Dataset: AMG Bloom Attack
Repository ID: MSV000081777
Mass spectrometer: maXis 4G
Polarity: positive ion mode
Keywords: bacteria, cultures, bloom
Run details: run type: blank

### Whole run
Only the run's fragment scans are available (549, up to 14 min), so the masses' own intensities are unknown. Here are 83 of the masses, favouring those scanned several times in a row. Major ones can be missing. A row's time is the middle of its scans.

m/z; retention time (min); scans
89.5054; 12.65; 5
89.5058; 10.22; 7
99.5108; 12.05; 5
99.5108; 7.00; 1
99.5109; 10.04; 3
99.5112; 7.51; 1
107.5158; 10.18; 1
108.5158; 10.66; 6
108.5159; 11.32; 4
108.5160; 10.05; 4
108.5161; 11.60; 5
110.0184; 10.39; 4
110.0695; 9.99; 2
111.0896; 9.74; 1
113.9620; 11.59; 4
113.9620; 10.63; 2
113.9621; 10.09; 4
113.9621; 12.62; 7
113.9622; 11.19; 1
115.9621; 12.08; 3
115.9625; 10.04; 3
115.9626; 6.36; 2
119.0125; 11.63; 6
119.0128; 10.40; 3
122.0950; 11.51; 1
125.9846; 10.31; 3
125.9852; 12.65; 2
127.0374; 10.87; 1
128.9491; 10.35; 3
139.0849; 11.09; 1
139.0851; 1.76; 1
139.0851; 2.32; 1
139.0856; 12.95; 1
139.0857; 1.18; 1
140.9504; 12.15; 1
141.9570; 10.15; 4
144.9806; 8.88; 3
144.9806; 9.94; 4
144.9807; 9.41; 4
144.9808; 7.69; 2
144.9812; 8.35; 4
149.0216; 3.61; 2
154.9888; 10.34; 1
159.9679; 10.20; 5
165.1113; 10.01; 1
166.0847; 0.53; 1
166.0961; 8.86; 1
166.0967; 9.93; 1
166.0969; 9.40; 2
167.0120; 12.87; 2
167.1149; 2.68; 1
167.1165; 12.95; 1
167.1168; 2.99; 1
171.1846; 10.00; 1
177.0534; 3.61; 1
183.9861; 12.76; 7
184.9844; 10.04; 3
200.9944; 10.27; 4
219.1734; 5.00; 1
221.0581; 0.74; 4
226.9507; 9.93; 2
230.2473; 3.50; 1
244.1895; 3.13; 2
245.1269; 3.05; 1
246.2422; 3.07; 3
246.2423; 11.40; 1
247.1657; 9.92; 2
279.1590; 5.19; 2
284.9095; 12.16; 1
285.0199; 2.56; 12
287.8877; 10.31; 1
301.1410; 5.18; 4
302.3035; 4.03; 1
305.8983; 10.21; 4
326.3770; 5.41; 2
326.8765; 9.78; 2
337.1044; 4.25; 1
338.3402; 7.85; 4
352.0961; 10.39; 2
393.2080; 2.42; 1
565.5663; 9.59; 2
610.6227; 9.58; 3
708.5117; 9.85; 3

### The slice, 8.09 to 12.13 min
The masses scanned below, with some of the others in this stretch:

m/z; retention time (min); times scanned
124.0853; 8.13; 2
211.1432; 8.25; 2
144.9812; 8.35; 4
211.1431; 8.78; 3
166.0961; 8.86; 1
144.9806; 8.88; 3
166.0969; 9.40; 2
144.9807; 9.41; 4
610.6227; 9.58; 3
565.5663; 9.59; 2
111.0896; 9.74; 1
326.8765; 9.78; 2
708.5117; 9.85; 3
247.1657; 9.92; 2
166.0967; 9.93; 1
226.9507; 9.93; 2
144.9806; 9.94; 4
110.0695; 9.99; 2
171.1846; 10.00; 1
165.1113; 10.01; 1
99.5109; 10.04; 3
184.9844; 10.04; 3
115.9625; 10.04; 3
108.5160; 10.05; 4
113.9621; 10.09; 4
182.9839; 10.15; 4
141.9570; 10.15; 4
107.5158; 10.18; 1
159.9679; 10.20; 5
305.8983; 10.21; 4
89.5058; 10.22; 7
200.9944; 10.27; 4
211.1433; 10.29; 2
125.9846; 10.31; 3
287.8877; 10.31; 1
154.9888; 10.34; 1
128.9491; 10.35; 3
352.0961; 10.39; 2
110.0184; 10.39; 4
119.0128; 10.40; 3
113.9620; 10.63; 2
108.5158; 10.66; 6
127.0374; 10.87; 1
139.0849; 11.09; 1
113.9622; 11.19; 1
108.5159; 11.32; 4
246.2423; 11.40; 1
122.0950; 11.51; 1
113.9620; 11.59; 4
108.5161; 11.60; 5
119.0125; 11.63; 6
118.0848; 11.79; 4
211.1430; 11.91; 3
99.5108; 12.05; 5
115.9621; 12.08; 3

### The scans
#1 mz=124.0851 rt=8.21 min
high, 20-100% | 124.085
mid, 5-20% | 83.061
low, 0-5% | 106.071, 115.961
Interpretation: Best ion formula, uncertain: C4H11N3Na+. This scan alone may not settle the call. (p = 0.74).
Annotated peaks: m/z 83.061 C4H7N2+; m/z 124.085 precursor

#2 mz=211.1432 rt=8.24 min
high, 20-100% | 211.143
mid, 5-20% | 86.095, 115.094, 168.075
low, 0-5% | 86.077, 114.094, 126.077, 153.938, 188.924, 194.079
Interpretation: Ion formula C11H19N2O2+; adduct and structure open. This scan alone may not settle the call.

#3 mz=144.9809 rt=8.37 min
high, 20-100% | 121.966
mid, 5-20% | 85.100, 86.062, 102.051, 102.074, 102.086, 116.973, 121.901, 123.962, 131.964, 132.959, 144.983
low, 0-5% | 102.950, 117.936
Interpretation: Reads as inorganic or metal-containing ion. (p = 0.80)

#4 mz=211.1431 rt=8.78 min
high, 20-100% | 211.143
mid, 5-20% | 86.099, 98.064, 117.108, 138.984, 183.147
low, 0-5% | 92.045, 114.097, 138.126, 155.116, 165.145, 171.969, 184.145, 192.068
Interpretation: Ion formula C11H19N2O2+; adduct and structure open. This scan alone may not settle the call.

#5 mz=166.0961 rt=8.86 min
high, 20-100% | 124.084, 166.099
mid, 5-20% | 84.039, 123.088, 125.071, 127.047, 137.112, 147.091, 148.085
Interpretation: Best ion formula, uncertain: C8H12N3O+. This scan alone may not settle the call.

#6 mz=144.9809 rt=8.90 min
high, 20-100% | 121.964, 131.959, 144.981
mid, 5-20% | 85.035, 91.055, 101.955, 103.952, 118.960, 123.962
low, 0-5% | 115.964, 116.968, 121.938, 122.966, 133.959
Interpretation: Reads as inorganic or metal-containing ion. (p = 0.80)

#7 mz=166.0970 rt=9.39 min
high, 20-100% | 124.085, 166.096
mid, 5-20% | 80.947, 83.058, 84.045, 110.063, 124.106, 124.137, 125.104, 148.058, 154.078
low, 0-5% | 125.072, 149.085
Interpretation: Ion formula C8H12N3O+; adduct and structure open. This scan alone may not settle the call.

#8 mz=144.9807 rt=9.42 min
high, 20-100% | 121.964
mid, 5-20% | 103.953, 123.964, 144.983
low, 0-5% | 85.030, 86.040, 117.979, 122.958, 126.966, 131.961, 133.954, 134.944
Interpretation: Reads as inorganic or metal-containing ion. (p = 0.80)

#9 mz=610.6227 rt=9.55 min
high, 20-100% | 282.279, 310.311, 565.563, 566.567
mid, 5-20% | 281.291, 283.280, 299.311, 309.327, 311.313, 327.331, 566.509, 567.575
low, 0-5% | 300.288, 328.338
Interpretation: Best ion formula, uncertain: C38H80N3O2+. This ion alone may not settle the call. (p = 0.90).
Annotated peaks: m/z 282.279 C18H36NO+; m/z 309.327 C20H41N2+; m/z 310.311 C20H40NO+; m/z 565.563 C36H73N2O2+

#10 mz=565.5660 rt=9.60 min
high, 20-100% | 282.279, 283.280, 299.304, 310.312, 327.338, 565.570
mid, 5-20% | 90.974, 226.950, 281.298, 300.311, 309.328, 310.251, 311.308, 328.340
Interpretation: [M+H]+ of C36H72N2O2; probably N-[2-(hexadecanoylamino)ethyl]octadecanamide, CCCCCCCCCCCCCCCCCC(=O)NCCNC(=O)CCCCCCCCCCCCCCC or a near isomer. (p = 0.71).
Annotated peaks: m/z 282.279 C18H36NO+; m/z 299.304 C18H39N2O+; m/z 309.328 C20H41N2+; m/z 310.312 C20H40NO+; m/z 311.308 C19H39N2O+; m/z 327.338 C20H43N2O+; m/z 565.570 precursor

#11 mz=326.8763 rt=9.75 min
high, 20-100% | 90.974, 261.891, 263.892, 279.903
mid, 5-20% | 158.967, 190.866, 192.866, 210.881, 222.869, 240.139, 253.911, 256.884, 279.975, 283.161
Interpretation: Reads as inorganic or metal-containing ion. This scan alone may not settle the call. (p = 0.73)

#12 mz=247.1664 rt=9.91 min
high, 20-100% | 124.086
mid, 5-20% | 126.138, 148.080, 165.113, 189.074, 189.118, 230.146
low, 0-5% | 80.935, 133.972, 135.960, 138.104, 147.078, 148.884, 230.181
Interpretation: Best ion formula, uncertain: C12H19N6+. This scan alone may not settle the call. (p = 0.90).
Annotated peaks: m/z 124.086 C6H10N3+; m/z 165.113 C8H13N4+

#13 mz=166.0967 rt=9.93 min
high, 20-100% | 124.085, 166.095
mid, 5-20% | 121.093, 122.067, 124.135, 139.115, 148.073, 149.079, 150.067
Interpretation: C8H12N3O+; most likely C8H11N3O as [M+H]+. No structure assigned. (p = 0.91). Likely class: Organonitrogen compounds. This scan alone may not settle the call.
Annotated peaks: m/z 124.085 C6H10N3+; m/z 150.067 C7H8N3O+
Ranked candidates for C8H11N3O [M+H]+: N-(2,5-dimethylpyrimidin-4-yl)acetamide, CC(=O)Nc1nc(C)ncc1C (in silico): 0.07; N-(2,6-dimethylpyrimidin-4-yl)acetamide, CC(=O)Nc1cc(C)nc(C)n1 (in silico): 0.06; N-(4,6-dimethylpyrimidin-2-yl)acetamide, CC(=O)Nc1nc(C)cc(C)n1: 0.05; other: 0.82

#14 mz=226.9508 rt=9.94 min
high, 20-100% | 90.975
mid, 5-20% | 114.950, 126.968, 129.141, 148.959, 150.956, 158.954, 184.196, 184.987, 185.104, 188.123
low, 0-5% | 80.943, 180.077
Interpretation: Reads as salt cluster ion. This scan alone may not settle the call. (p = 0.95)

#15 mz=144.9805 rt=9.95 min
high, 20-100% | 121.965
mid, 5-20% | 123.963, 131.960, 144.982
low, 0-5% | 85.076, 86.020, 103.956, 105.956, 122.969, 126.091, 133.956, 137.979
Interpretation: Reads as inorganic or metal-containing ion. (p = 0.80)

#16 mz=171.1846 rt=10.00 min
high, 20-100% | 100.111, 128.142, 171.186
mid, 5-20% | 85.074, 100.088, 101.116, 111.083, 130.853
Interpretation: C10H23N2+; most likely C10H22N2 as [M+H]+. No structure assigned. (p = 0.84).
Annotated peaks: m/z 85.074 C4H9N2+; m/z 100.111 C6H14N+; m/z 128.142 C8H18N+; m/z 171.186 precursor

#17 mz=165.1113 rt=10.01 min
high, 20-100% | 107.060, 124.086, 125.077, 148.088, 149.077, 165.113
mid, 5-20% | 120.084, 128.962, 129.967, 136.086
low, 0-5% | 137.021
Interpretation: Best ion formula, uncertain: C6H14N4Na+. The call may need more than this one scan.

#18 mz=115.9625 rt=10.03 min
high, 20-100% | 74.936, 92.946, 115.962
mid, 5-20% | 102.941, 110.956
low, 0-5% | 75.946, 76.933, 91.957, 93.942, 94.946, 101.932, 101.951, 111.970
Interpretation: Reads as inorganic or metal-containing ion. This scan alone may not settle the call. (p = 0.76)

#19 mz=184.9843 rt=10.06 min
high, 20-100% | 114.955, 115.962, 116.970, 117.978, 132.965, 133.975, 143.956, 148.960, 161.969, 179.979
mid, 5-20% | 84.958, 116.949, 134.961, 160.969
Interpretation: Reads as inorganic or metal-containing ion. (p = 0.80)

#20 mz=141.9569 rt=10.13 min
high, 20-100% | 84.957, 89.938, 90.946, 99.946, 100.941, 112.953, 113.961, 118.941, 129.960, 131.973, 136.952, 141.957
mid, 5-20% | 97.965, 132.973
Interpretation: Reads as inorganic or metal-containing ion. (p = 0.80)

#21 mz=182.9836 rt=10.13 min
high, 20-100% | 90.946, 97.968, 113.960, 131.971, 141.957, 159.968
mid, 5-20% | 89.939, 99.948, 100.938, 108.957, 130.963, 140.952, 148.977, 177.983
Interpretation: Reads as inorganic or metal-containing ion. (p = 0.80)

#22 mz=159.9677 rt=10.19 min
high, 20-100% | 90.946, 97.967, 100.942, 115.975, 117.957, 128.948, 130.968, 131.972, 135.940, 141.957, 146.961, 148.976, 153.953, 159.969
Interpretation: Reads as inorganic or metal-containing ion. (p = 0.80)

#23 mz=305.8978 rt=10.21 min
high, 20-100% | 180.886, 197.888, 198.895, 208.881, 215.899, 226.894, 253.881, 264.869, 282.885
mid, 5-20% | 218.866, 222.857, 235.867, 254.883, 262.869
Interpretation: Reads as inorganic or metal-containing ion. (p = 0.80)

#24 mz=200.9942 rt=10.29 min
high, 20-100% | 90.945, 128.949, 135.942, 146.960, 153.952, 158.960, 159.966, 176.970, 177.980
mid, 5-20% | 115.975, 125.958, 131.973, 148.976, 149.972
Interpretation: Reads as inorganic or metal-containing ion. (p = 0.80)

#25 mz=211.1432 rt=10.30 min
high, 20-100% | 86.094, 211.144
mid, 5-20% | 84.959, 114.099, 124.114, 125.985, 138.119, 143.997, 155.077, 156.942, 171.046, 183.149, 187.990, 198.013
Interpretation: Ion formula C11H19N2O2+; adduct and structure open. This scan alone may not settle the call.

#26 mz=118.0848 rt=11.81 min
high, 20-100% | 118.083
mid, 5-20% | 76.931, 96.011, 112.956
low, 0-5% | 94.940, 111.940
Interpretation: Reads as inorganic or metal-containing ion. This scan alone may not settle the call. (p = 0.71)

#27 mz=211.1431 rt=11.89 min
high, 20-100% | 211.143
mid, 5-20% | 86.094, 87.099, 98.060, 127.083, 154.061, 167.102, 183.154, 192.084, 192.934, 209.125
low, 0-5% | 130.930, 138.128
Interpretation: Ion formula C11H19N2O2+; adduct and structure open. This scan alone may not settle the call.

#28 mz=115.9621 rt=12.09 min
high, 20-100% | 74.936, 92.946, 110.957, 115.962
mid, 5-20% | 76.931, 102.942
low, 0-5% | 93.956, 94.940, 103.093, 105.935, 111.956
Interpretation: Reads as inorganic or metal-containing ion. (p = 0.80)

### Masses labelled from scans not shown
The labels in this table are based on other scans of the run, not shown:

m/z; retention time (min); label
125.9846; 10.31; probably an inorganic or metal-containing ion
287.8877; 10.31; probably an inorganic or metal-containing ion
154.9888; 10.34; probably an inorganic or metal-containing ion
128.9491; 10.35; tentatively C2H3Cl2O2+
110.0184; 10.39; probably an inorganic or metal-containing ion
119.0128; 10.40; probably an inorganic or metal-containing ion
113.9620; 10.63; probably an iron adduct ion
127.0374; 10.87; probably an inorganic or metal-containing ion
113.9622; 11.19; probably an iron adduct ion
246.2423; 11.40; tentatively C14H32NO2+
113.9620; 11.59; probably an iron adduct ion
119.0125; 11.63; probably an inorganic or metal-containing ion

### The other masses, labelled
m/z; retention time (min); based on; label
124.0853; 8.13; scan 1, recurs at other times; tentatively C4H11N3Na+ (perhaps background, or a peak's tail)
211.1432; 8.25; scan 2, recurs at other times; probably C11H19N2O2+ (perhaps background, or a peak's tail)
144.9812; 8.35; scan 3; probably an inorganic or metal-containing ion
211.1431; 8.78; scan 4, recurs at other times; probably C11H19N2O2+ (perhaps background, or a peak's tail)
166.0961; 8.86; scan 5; tentatively C8H12N3O+
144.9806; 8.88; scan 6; probably an inorganic or metal-containing ion
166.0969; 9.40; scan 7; probably C8H12N3O+
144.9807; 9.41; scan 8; probably an inorganic or metal-containing ion
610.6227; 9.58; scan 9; tentatively C38H80N3O2+
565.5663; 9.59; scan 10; likely N-[2-(hexadecanoylamino)ethyl]octadecanamide or an isomer, C36H72N2O2 [M+H]+, usually a lab contaminant
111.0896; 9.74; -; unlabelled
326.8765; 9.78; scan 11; probably an inorganic or metal-containing ion
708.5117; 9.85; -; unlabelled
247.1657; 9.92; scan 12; tentatively C12H19N6+
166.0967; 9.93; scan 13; probably C8H11N3O [M+H]+
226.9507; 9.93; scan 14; probably a salt cluster ion
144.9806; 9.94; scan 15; probably an inorganic or metal-containing ion
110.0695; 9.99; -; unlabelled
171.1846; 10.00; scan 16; probably C10H22N2 [M+H]+
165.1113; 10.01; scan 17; tentatively C6H14N4Na+
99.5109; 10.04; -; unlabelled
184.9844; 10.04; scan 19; probably an inorganic or metal-containing ion
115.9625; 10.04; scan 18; probably an inorganic or metal-containing ion
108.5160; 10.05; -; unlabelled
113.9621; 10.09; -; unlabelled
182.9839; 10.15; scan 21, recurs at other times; probably an inorganic or metal-containing ion (perhaps background, or a peak's tail)
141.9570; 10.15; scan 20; probably an inorganic or metal-containing ion
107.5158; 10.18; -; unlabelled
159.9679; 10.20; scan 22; probably an inorganic or metal-containing ion
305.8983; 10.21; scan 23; probably an inorganic or metal-containing ion
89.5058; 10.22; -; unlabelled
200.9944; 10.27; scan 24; probably an inorganic or metal-containing ion
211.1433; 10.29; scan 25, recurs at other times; probably C11H19N2O2+ (perhaps background, or a peak's tail)
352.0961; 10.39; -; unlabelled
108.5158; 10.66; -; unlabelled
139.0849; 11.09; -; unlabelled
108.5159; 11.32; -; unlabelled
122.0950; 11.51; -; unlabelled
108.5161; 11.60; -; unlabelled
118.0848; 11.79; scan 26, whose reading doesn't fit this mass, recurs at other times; unlabelled (perhaps background, or a peak's tail)
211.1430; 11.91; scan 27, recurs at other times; probably C11H19N2O2+ (perhaps background, or a peak's tail)
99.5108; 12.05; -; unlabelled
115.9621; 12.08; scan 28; probably an inorganic or metal-containing ion